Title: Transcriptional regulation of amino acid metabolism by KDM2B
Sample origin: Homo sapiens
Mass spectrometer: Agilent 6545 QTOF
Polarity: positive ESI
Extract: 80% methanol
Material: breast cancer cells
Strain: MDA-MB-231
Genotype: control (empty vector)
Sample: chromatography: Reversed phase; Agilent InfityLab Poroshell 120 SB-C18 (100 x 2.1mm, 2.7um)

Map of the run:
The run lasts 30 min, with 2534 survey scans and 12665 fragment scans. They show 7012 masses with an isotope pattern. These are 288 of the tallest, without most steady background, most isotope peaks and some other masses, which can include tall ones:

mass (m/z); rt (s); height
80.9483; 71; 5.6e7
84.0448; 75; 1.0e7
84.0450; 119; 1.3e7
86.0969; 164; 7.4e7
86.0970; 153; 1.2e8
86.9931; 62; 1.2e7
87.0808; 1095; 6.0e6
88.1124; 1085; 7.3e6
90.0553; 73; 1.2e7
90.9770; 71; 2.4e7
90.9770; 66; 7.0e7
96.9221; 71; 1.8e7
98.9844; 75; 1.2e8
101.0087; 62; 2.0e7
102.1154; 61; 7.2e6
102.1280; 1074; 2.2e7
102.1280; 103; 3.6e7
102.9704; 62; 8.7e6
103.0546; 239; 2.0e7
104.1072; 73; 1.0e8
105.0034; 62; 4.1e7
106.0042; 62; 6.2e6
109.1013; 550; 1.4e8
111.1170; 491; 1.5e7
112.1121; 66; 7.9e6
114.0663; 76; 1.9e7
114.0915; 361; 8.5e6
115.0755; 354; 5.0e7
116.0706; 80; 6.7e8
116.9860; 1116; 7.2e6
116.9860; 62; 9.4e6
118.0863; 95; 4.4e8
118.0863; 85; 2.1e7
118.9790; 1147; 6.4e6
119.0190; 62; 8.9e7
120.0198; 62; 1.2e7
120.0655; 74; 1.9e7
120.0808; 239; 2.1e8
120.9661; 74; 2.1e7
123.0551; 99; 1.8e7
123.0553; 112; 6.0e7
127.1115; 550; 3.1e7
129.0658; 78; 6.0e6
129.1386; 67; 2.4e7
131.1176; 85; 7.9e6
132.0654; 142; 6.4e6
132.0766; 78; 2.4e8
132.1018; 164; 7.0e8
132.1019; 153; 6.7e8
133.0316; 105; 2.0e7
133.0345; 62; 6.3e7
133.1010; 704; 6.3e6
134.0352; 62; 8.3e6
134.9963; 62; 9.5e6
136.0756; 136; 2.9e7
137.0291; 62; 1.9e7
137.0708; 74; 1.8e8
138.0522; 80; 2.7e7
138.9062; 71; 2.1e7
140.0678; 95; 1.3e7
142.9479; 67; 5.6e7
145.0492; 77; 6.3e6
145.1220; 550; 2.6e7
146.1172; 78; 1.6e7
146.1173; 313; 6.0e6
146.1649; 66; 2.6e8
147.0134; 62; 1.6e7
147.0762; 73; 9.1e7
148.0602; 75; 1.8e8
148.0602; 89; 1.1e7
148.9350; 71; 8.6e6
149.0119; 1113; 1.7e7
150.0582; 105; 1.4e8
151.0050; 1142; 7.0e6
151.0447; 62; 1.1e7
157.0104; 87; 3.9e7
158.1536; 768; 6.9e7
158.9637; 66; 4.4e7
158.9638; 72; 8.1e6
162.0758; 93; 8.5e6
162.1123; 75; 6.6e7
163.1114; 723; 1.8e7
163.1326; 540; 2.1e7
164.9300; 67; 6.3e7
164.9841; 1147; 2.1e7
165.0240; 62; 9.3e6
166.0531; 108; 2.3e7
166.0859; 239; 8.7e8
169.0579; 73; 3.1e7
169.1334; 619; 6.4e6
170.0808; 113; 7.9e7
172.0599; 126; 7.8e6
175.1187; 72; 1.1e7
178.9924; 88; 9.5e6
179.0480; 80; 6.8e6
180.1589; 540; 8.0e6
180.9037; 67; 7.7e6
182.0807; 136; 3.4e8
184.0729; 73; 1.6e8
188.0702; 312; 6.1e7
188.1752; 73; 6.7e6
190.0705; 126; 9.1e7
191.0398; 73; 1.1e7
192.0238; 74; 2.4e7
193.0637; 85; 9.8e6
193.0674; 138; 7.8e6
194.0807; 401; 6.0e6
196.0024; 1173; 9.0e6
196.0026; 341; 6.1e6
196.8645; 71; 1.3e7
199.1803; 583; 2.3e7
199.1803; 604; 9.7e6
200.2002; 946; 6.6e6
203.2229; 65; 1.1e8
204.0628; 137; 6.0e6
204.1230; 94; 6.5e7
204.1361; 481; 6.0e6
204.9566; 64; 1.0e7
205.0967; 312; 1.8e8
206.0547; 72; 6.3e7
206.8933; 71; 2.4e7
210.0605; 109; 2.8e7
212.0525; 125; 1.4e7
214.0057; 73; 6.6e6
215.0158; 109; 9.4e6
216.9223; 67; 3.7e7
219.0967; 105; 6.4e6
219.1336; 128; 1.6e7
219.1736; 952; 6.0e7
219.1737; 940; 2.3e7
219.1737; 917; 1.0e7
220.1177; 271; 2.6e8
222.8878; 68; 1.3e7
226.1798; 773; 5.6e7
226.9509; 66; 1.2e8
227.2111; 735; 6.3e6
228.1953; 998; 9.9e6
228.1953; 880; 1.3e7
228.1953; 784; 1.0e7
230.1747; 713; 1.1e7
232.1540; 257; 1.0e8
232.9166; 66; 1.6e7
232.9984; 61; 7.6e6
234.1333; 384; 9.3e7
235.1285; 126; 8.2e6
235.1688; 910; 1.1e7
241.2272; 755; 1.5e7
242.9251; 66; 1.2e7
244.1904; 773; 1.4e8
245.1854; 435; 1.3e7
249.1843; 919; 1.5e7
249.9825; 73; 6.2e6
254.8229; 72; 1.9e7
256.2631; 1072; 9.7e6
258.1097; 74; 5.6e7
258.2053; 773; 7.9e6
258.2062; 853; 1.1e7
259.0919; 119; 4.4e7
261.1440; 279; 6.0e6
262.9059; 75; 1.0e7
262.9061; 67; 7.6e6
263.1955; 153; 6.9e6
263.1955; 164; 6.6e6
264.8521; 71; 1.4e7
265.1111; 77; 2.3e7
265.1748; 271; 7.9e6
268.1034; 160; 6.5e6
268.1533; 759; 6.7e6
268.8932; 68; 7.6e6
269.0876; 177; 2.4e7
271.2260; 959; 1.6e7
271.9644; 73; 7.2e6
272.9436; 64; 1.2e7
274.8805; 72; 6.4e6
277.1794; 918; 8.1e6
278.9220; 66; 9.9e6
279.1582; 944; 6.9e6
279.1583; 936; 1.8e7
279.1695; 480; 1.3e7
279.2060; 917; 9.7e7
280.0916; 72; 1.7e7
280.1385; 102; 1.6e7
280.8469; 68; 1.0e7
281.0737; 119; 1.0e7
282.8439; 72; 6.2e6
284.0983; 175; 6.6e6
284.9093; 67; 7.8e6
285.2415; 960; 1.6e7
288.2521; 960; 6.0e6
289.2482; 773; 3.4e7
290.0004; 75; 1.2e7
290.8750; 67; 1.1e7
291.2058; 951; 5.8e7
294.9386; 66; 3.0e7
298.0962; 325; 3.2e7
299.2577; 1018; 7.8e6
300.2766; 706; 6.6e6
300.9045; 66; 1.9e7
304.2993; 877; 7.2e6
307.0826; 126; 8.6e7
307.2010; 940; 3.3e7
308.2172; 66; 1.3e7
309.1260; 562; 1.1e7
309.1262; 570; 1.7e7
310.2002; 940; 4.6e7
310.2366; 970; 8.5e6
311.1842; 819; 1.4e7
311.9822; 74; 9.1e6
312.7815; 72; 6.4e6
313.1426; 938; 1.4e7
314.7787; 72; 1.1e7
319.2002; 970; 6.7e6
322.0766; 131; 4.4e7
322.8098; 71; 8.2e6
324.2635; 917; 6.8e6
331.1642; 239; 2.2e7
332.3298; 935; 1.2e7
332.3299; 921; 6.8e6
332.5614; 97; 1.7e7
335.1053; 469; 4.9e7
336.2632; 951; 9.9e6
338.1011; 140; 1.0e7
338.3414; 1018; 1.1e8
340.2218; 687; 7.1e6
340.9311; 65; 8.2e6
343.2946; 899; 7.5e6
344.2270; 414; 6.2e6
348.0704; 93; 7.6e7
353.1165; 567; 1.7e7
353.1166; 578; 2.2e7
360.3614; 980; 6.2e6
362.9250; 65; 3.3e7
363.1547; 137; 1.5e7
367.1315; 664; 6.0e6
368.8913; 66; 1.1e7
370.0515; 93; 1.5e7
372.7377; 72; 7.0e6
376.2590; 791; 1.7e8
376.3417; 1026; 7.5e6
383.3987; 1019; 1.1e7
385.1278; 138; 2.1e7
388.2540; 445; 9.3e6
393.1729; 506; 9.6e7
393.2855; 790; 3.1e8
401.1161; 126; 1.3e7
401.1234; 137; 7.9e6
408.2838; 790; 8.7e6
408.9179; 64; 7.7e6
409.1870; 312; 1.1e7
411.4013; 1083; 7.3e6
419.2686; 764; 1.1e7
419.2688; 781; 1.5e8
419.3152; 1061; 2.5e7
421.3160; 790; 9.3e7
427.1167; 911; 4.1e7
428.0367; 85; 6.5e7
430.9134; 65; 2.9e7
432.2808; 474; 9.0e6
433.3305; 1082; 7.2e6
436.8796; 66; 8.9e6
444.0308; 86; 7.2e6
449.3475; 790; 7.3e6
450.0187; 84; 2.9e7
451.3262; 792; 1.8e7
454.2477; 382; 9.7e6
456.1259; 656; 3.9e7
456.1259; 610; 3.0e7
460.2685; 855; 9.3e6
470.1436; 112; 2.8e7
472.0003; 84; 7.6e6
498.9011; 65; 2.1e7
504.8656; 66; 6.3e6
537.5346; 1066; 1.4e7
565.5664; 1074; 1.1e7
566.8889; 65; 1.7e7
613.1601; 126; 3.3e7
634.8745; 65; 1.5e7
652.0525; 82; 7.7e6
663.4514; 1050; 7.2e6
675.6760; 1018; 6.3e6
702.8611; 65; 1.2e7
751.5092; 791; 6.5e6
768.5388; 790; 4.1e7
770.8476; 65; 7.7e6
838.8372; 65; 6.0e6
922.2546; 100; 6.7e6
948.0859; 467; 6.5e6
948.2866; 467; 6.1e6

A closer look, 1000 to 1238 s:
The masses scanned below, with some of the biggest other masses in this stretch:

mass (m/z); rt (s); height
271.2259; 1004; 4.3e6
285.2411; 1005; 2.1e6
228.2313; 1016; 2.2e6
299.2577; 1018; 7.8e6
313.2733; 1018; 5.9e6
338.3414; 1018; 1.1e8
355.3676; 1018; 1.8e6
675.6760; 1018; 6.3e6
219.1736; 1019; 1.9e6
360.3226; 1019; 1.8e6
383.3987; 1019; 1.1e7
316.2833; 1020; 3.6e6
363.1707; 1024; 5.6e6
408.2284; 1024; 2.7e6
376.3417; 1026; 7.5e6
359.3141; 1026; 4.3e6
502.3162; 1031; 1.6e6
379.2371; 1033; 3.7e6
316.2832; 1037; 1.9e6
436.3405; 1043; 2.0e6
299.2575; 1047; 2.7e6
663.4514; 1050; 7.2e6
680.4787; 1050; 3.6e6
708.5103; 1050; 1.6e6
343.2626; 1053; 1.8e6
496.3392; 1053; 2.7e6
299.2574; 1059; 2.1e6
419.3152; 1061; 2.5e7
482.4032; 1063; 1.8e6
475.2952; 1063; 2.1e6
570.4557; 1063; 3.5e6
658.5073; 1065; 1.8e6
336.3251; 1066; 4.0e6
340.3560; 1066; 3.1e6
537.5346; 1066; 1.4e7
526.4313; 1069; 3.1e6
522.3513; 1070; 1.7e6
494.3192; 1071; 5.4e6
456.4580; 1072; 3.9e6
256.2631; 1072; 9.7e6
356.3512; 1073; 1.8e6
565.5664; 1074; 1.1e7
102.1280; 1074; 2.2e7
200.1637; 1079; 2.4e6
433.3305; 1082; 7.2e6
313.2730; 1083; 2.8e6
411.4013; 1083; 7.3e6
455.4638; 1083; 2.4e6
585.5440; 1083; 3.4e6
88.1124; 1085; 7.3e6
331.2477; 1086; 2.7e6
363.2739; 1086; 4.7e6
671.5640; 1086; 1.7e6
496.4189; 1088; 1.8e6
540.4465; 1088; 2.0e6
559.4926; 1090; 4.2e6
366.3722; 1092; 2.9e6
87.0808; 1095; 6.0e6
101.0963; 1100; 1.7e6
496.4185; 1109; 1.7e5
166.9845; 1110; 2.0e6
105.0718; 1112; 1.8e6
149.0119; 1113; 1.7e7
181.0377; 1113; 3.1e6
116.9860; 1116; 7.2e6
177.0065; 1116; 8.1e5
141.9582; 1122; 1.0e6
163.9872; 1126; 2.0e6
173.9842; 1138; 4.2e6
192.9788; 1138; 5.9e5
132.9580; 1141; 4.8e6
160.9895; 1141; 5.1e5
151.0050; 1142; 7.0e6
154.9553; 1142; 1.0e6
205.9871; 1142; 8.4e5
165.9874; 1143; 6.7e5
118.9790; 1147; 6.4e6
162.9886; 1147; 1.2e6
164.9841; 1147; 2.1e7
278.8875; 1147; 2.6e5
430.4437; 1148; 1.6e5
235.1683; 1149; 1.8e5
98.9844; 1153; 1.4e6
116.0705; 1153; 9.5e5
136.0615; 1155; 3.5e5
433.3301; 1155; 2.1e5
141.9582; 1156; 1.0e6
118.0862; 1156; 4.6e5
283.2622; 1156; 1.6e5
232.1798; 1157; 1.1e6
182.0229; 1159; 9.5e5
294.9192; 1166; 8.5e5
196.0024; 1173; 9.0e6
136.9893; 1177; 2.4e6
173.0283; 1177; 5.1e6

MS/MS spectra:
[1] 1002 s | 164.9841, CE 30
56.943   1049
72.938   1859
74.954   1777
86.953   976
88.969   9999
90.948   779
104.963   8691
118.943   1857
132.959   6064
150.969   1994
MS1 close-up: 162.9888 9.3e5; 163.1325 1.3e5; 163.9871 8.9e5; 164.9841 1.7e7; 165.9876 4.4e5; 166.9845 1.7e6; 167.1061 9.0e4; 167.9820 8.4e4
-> Likely inorganic or metal-containing ion. (p = 0.80)

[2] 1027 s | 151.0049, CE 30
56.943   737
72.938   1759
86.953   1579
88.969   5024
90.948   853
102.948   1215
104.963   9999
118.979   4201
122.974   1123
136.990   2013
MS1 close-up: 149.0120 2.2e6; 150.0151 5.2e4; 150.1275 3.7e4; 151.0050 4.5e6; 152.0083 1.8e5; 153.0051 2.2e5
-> Likely inorganic or metal-containing ion. (p = 0.80)

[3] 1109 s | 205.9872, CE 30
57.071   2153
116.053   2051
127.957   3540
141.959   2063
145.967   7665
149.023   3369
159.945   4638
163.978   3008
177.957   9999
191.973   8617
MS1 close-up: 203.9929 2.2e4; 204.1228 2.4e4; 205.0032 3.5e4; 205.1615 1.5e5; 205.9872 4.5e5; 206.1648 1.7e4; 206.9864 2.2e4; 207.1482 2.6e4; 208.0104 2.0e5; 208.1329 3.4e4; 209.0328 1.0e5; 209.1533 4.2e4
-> Likely inorganic or metal-containing ion. (p = 0.80)

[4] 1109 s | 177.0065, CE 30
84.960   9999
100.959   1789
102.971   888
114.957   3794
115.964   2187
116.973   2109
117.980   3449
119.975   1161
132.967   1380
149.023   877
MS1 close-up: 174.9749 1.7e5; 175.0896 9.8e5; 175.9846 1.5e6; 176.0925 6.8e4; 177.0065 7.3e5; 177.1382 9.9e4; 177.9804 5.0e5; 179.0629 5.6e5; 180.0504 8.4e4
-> Likely inorganic or metal-containing ion. (p = 0.80)

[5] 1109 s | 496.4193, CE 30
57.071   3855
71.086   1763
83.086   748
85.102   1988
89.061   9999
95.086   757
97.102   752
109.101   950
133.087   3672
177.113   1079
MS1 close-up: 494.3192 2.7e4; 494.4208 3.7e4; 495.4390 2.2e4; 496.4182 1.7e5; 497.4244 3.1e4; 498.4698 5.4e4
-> [M+NH4]+ of C26H54O7; a weak lead is 3,6,9,12,15,18-Hexaoxadotriacontan-1-ol, CCCCCCCCCCCCCCOCCOCCOCCOCCOCCOCCO or something close to it. (p = 0.57). Likely class: Organooxygen compounds.
Peaks:
  109.101 = C8H13+
  97.102 = C7H13+
  95.086 = C7H11+
  85.102 = C6H13+
  83.086 = C6H11+
  71.086 = C5H11+
  57.071 = C4H9+

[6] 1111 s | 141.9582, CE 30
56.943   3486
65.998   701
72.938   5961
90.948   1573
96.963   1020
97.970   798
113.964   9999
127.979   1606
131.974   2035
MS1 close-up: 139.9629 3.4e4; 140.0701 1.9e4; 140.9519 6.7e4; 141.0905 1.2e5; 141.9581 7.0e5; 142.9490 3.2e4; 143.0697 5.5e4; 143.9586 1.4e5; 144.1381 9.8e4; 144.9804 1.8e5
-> Likely inorganic or metal-containing ion. (p = 0.80)

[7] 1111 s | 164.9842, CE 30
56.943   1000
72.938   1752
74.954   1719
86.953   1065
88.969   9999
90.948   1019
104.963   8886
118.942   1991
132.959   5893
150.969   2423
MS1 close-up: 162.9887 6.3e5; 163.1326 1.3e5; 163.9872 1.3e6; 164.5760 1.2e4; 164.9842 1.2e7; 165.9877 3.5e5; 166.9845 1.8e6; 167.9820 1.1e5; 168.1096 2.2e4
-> Likely inorganic or metal-containing ion. (p = 0.80)

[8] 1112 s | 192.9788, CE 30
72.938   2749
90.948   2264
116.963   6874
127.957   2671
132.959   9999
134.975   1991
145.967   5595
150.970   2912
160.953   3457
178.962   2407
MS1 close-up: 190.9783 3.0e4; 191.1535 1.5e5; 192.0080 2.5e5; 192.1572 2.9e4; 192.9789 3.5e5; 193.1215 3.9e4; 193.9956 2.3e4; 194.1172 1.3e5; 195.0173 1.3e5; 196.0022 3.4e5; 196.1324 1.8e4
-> Likely inorganic or metal-containing ion. (p = 0.80)

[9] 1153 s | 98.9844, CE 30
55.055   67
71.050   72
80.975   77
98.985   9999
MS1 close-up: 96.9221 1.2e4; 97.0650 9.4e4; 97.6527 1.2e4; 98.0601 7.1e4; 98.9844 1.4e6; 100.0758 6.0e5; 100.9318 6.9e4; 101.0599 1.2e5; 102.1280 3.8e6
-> Composition C2H4KO2+; not identified further. May be an in-source fragment.

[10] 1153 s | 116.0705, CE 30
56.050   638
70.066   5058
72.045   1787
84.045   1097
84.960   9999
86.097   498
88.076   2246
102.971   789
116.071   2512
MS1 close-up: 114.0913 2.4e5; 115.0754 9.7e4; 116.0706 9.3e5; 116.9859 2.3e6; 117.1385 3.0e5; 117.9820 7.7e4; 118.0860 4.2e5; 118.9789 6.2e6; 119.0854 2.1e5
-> Likely formula C5H9NO2 ([M+H]+, ion C5H10NO2+). (p = 0.87).
Peaks:
  116.071 = C5H10NO2+ precursor
  88.076 = C4H10NO+ (loss of CO)
  84.045 = C4H6NO+ (loss of CH4O)
  72.045 = C3H6NO+ (loss of C2H4O)
  70.066 = C4H8N+ (loss of CH2O2)
  56.050 = C3H6N+ (loss of C2H4O2)

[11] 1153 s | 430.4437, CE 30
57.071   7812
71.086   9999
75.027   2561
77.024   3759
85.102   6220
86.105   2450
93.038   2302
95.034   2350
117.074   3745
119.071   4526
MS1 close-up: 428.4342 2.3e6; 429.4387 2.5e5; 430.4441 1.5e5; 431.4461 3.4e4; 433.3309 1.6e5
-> Low-mass fragments fit 119.071 C5H11O3+, 85.102 C6H13+, 77.024 C2H5O3+.

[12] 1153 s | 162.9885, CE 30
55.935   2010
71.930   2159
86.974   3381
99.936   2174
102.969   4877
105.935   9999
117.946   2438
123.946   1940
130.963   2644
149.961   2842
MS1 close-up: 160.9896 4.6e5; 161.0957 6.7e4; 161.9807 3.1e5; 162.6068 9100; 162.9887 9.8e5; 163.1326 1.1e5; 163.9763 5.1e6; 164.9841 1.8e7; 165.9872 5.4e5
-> Likely inorganic or metal-containing ion. (p = 0.80)

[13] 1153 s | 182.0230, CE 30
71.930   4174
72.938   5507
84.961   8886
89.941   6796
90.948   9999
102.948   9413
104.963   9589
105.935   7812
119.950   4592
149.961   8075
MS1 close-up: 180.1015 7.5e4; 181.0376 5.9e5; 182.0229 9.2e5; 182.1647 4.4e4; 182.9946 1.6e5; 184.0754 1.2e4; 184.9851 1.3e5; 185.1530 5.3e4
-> Likely inorganic or metal-containing ion. (p = 0.80)

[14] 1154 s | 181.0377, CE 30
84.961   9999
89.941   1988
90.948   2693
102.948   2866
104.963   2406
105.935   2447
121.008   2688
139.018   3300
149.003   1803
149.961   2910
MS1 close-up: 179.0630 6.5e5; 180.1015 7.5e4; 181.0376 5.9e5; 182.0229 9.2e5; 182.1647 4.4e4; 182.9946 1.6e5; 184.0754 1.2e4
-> Likely inorganic or metal-containing ion. (p = 0.80)

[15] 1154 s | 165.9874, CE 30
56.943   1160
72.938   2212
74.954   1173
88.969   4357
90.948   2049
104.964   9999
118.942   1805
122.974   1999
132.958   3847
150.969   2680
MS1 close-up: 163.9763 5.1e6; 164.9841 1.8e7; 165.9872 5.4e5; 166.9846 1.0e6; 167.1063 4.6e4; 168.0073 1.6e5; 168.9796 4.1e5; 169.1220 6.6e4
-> Likely inorganic or metal-containing ion. (p = 0.80)

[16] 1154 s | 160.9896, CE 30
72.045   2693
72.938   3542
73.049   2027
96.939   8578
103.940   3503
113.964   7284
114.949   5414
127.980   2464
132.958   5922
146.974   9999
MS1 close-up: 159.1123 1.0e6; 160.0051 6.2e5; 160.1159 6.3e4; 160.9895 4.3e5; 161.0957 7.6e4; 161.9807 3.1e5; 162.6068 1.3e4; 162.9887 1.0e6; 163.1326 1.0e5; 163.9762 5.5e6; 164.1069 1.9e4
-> Likely inorganic or metal-containing ion. (p = 0.80)

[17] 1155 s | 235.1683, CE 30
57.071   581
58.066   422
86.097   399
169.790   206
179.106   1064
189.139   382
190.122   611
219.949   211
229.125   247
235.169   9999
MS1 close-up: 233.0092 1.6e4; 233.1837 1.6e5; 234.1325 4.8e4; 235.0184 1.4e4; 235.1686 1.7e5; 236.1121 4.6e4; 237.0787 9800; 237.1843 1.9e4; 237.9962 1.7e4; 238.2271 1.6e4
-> Mass differences fit C4H8 to 179.106. Low-mass fragments fit 86.097 C5H12N+. Possible markers: 86.097 (leucine or isoleucine immonium).

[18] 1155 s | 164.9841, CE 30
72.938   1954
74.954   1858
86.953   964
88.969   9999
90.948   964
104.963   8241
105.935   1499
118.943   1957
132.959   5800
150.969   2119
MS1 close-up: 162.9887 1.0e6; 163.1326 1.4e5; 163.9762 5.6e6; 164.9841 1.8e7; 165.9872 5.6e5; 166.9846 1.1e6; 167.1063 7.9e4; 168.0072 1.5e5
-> Likely inorganic or metal-containing ion. (p = 0.80)

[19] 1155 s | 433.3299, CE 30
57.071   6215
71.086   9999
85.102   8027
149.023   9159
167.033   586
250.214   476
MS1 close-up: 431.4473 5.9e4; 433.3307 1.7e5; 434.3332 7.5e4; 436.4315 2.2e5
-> Likely formula C27H44O4 ([M+H]+, ion C27H45O4+). (p = 0.92). Likely class: Benzene and substituted derivatives.
Peaks:
  149.023 = C8H5O3+
  85.102 = C6H13+
  71.086 = C5H11+
  57.071 = C4H9+
Structure candidates for C27H44O4 [M+H]+, most likely first:
  0.14 CC(C)CCCCCCCOC(=O)c1ccccc1C(=O)OCCCCCCC(C)C
  0.09 2-O-decyl 1-O-nonyl benzene-1,2-dicarboxylate, CCCCCCCCCCOC(=O)c1ccccc1C(=O)OCCCCCCCCC
  0.77 other

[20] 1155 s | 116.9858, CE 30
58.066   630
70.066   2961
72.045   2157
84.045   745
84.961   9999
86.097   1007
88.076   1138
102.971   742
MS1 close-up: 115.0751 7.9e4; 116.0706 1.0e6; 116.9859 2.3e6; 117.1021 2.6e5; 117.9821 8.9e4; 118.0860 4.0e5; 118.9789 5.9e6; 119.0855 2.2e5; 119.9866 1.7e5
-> Mass differences fit CH4O to 84.961.

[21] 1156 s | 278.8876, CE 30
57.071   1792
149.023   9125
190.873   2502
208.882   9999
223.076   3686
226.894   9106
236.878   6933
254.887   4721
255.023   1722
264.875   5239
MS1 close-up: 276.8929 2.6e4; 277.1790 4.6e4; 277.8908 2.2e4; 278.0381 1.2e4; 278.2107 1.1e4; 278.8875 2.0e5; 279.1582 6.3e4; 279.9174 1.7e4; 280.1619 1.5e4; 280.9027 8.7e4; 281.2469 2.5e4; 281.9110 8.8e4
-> Likely inorganic or metal-containing ion. (p = 0.80)

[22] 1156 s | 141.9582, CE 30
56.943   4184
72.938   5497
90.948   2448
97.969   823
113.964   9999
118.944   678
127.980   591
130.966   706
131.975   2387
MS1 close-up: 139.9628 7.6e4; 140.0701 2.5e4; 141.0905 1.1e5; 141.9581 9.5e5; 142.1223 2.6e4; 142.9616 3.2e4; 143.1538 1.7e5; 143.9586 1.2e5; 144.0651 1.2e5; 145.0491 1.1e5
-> Likely inorganic or metal-containing ion. (p = 0.80)

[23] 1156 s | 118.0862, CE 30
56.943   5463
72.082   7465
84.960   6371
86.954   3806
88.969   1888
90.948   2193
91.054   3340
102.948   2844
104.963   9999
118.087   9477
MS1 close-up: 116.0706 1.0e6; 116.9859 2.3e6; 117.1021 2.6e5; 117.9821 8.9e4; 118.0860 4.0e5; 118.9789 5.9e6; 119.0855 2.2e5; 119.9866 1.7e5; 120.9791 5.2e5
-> Composition C5H12NO2+; not identified further. Much of the strong signal is not assigned to this ion.

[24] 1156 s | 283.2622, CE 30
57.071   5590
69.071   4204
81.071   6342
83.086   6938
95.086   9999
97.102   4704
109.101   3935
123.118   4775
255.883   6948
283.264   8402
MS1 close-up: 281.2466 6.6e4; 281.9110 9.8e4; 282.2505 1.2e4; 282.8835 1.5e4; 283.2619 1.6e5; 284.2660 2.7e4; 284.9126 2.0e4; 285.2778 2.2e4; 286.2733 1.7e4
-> Likely formula C18H34O2 ([M+H]+, ion C18H35O2+). (p = 0.77).
Peaks:
  283.264 = C18H35O2+ precursor
  123.118 = C9H15+
  109.101 = C8H13+
  97.102 = C7H13+
  95.086 = C7H11+
  83.086 = C6H11+
  81.071 = C6H9+
  69.071 = C5H9+
  57.071 = C4H9+

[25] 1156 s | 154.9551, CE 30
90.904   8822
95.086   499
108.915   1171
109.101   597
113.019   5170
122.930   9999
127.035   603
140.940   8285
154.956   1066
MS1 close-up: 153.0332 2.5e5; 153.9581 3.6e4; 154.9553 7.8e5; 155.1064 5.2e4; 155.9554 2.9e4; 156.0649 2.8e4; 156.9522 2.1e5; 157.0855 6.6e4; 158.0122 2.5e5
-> Mass differences fit CH4O to 122.930, C2H6O to 108.915.

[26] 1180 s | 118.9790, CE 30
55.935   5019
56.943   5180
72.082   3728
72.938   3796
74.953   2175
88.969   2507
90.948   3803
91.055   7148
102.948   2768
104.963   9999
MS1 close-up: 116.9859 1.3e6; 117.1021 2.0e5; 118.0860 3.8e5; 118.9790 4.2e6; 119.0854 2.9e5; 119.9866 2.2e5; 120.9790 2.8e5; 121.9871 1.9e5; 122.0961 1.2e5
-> Likely inorganic or metal-containing ion. (p = 0.80)

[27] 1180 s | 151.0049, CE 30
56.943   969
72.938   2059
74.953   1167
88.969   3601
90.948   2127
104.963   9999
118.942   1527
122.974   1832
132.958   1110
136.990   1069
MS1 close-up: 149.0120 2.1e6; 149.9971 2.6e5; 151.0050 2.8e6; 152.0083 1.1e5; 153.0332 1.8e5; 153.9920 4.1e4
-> Likely inorganic or metal-containing ion. (p = 0.80)

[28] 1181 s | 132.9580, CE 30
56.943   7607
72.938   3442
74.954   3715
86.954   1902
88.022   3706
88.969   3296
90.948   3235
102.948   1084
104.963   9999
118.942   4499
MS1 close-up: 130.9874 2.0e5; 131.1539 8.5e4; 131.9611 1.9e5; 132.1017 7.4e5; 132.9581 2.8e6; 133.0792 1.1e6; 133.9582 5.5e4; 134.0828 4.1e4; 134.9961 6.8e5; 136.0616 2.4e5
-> Likely inorganic or metal-containing ion. (p = 0.80)

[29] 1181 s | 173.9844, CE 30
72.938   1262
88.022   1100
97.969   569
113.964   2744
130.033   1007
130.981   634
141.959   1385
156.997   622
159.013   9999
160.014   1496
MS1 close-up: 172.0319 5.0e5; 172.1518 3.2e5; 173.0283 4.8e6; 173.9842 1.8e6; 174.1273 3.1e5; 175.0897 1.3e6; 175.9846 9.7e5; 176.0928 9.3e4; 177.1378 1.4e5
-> Likely inorganic or metal-containing ion. (p = 0.80)

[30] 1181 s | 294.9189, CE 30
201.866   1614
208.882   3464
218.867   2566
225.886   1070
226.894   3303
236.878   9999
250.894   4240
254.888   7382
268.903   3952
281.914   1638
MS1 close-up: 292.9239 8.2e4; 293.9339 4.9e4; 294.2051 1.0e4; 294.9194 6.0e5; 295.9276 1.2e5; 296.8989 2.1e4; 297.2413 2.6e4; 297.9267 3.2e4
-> Likely inorganic or metal-containing ion. (p = 0.80)

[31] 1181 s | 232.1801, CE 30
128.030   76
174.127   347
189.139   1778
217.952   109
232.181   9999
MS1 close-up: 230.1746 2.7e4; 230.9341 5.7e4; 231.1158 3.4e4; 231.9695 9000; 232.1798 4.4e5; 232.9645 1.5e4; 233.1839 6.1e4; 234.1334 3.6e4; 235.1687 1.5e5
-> Tentative composition C14H22N3+. A better scan would help confirm this. (p = 0.79).
Peaks:
  232.181 = C14H22N3+ precursor
  189.139 = C12H17N2+ (loss of C2H5N)
  174.127 = C12H16N+ (loss of C2H6N2)

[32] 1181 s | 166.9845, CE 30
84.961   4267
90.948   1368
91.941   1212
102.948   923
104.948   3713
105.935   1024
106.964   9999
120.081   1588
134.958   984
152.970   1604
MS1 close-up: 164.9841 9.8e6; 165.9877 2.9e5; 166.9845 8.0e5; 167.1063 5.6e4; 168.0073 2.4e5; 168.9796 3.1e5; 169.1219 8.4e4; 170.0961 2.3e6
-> Likely inorganic or metal-containing ion. (p = 0.80)

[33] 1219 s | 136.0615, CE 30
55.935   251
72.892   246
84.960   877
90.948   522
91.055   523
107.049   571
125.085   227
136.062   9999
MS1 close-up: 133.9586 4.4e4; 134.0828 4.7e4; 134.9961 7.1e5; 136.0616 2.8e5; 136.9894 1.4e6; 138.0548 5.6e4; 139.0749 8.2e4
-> Tentative composition C5H6N5+. May be an in-source fragment.

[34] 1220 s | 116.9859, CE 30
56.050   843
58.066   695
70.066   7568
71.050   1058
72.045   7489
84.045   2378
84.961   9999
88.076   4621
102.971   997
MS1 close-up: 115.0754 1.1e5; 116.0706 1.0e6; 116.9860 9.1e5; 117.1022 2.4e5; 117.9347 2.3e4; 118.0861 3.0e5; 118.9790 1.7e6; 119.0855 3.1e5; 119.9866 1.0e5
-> Mass differences fit CH4O to 84.961.

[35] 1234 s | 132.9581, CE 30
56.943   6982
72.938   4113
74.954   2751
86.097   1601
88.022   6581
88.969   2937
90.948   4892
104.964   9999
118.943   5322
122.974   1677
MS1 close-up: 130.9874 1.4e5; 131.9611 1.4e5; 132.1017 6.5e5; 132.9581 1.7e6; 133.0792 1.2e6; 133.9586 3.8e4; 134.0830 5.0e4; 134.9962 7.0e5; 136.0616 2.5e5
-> Likely inorganic or metal-containing ion. (p = 0.80)

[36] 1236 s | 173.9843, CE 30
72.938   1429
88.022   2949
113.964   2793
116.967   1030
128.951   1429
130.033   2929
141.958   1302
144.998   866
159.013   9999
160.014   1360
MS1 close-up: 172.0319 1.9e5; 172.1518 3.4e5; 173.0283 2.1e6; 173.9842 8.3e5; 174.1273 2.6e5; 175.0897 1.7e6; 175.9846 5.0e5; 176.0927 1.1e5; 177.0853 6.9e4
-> Likely inorganic or metal-containing ion. (p = 0.80)

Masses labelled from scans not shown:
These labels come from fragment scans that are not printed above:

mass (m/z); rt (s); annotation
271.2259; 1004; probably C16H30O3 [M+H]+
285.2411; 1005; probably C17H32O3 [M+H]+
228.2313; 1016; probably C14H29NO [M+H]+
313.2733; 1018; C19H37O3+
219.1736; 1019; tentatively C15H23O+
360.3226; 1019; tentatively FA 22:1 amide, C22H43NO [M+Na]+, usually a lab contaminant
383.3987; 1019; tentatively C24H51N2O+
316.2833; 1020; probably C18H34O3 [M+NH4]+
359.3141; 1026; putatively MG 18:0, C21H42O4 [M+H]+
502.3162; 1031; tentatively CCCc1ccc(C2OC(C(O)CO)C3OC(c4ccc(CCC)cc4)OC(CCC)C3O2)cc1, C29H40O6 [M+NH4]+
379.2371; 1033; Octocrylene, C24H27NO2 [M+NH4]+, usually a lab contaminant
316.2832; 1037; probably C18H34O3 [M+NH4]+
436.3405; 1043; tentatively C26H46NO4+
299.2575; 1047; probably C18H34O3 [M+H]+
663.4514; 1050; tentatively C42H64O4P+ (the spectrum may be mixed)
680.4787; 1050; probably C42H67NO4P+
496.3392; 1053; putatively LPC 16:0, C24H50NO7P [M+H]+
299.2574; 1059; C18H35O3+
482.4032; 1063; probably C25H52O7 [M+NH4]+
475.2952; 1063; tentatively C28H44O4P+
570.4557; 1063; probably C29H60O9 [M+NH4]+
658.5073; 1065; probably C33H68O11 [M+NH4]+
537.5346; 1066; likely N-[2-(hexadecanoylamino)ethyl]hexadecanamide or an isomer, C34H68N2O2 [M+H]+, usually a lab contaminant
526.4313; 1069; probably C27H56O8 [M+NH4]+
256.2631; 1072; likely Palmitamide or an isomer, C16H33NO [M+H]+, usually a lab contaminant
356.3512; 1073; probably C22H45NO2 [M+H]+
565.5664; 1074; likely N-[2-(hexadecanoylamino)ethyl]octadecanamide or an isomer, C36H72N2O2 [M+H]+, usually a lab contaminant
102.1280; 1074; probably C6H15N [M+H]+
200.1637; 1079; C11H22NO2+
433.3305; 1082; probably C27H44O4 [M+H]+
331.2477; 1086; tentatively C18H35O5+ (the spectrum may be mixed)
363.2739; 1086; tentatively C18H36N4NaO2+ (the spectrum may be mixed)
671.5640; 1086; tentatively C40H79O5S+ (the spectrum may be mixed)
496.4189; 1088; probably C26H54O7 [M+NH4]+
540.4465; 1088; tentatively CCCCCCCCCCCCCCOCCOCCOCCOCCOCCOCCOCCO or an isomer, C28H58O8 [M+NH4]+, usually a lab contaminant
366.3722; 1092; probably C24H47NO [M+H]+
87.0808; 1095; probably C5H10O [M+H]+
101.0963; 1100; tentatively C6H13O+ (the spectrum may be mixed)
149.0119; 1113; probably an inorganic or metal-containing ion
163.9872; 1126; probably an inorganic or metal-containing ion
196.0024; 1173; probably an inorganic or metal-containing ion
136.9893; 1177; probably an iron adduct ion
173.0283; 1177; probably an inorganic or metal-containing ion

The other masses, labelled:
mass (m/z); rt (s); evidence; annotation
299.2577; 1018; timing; probably [M+H]+ of the molecule that gives 316.2833 (C18H34O3)
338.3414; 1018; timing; probably [M+H]+ of the molecule that gives 360.3226 (tentatively FA 22:1 amide), usually a lab contaminant
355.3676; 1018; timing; probably [M+NH4]+ of the molecule that gives 360.3226 (tentatively FA 22:1 amide), usually a lab contaminant
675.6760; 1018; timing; probably [2M+H]+ of the molecule that gives 360.3226 (tentatively FA 22:1 amide), usually a lab contaminant
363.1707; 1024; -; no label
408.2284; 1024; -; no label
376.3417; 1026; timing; probably [M+NH4]+ of the molecule that gives 359.3141 (putatively MG 18:0)
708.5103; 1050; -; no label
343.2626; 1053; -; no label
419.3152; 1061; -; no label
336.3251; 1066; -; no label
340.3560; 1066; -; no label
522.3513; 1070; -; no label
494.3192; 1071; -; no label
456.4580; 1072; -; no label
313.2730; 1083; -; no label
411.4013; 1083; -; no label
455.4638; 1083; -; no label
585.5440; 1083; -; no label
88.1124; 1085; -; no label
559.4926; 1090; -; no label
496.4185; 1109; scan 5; tentatively 3,6,9,12,15,18-Hexaoxadotriacontan-1-ol or an isomer, C26H54O7 [M+NH4]+, usually a lab contaminant
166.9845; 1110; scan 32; probably an inorganic or metal-containing ion
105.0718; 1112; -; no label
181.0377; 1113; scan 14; probably an inorganic or metal-containing ion
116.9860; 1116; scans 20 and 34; no label
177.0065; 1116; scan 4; probably an inorganic or metal-containing ion
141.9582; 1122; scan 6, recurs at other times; probably an inorganic or metal-containing ion (perhaps background, or a peak's tail)
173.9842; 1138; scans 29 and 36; probably an inorganic or metal-containing ion
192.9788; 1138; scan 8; probably an inorganic or metal-containing ion
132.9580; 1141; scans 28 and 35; probably an inorganic or metal-containing ion
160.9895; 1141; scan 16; probably an inorganic or metal-containing ion
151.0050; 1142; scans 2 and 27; probably an inorganic or metal-containing ion
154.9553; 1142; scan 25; no label
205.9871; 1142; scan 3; probably an inorganic or metal-containing ion
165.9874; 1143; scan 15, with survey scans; probably an isotope peak of 164.9841
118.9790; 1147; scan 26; probably an inorganic or metal-containing ion
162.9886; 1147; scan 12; probably an inorganic or metal-containing ion
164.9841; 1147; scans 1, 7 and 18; probably an inorganic or metal-containing ion
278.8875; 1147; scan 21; probably an inorganic or metal-containing ion
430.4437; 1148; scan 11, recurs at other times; no label (perhaps background, or a peak's tail)
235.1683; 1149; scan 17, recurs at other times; no label (perhaps background, or a peak's tail)
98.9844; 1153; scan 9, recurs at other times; probably C2H4KO2+ (perhaps background, or a peak's tail)
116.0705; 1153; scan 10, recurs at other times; probably C5H9NO2 [M+H]+ (perhaps background, or a peak's tail)
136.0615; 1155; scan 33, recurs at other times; tentatively C5H6N5+ (perhaps background, or a peak's tail)
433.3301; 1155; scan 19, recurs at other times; probably C27H44O4 [M+H]+ (perhaps background, or a peak's tail)
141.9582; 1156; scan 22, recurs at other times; probably an inorganic or metal-containing ion (perhaps background, or a peak's tail)
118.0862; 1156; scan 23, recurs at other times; probably C5H12NO2+ (the spectrum may be mixed) (perhaps background, or a peak's tail)
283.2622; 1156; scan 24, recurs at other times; probably C18H34O2 [M+H]+ (perhaps background, or a peak's tail)
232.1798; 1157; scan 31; tentatively C14H22N3+
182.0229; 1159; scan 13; probably an inorganic or metal-containing ion
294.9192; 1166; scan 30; probably an inorganic or metal-containing ion

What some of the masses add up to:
- At 1019 s, 4 masses probably come from one molecule, tentatively FA 22:1 amide (C22H43NO), usually a lab contaminant: 360.3226 [M+Na]+, 338.3414 [M+H]+, 355.3676 [M+NH4]+ and 675.6760 [2M+H]+.
- At 1020 s, 2 masses probably come from one molecule, C18H34O3: 316.2833 [M+NH4]+ and 299.2577 [M+H]+.
- At 1026 s, 2 masses probably come from one molecule, putatively MG 18:0 (C21H42O4): 359.3141 [M+H]+ and 376.3417 [M+NH4]+.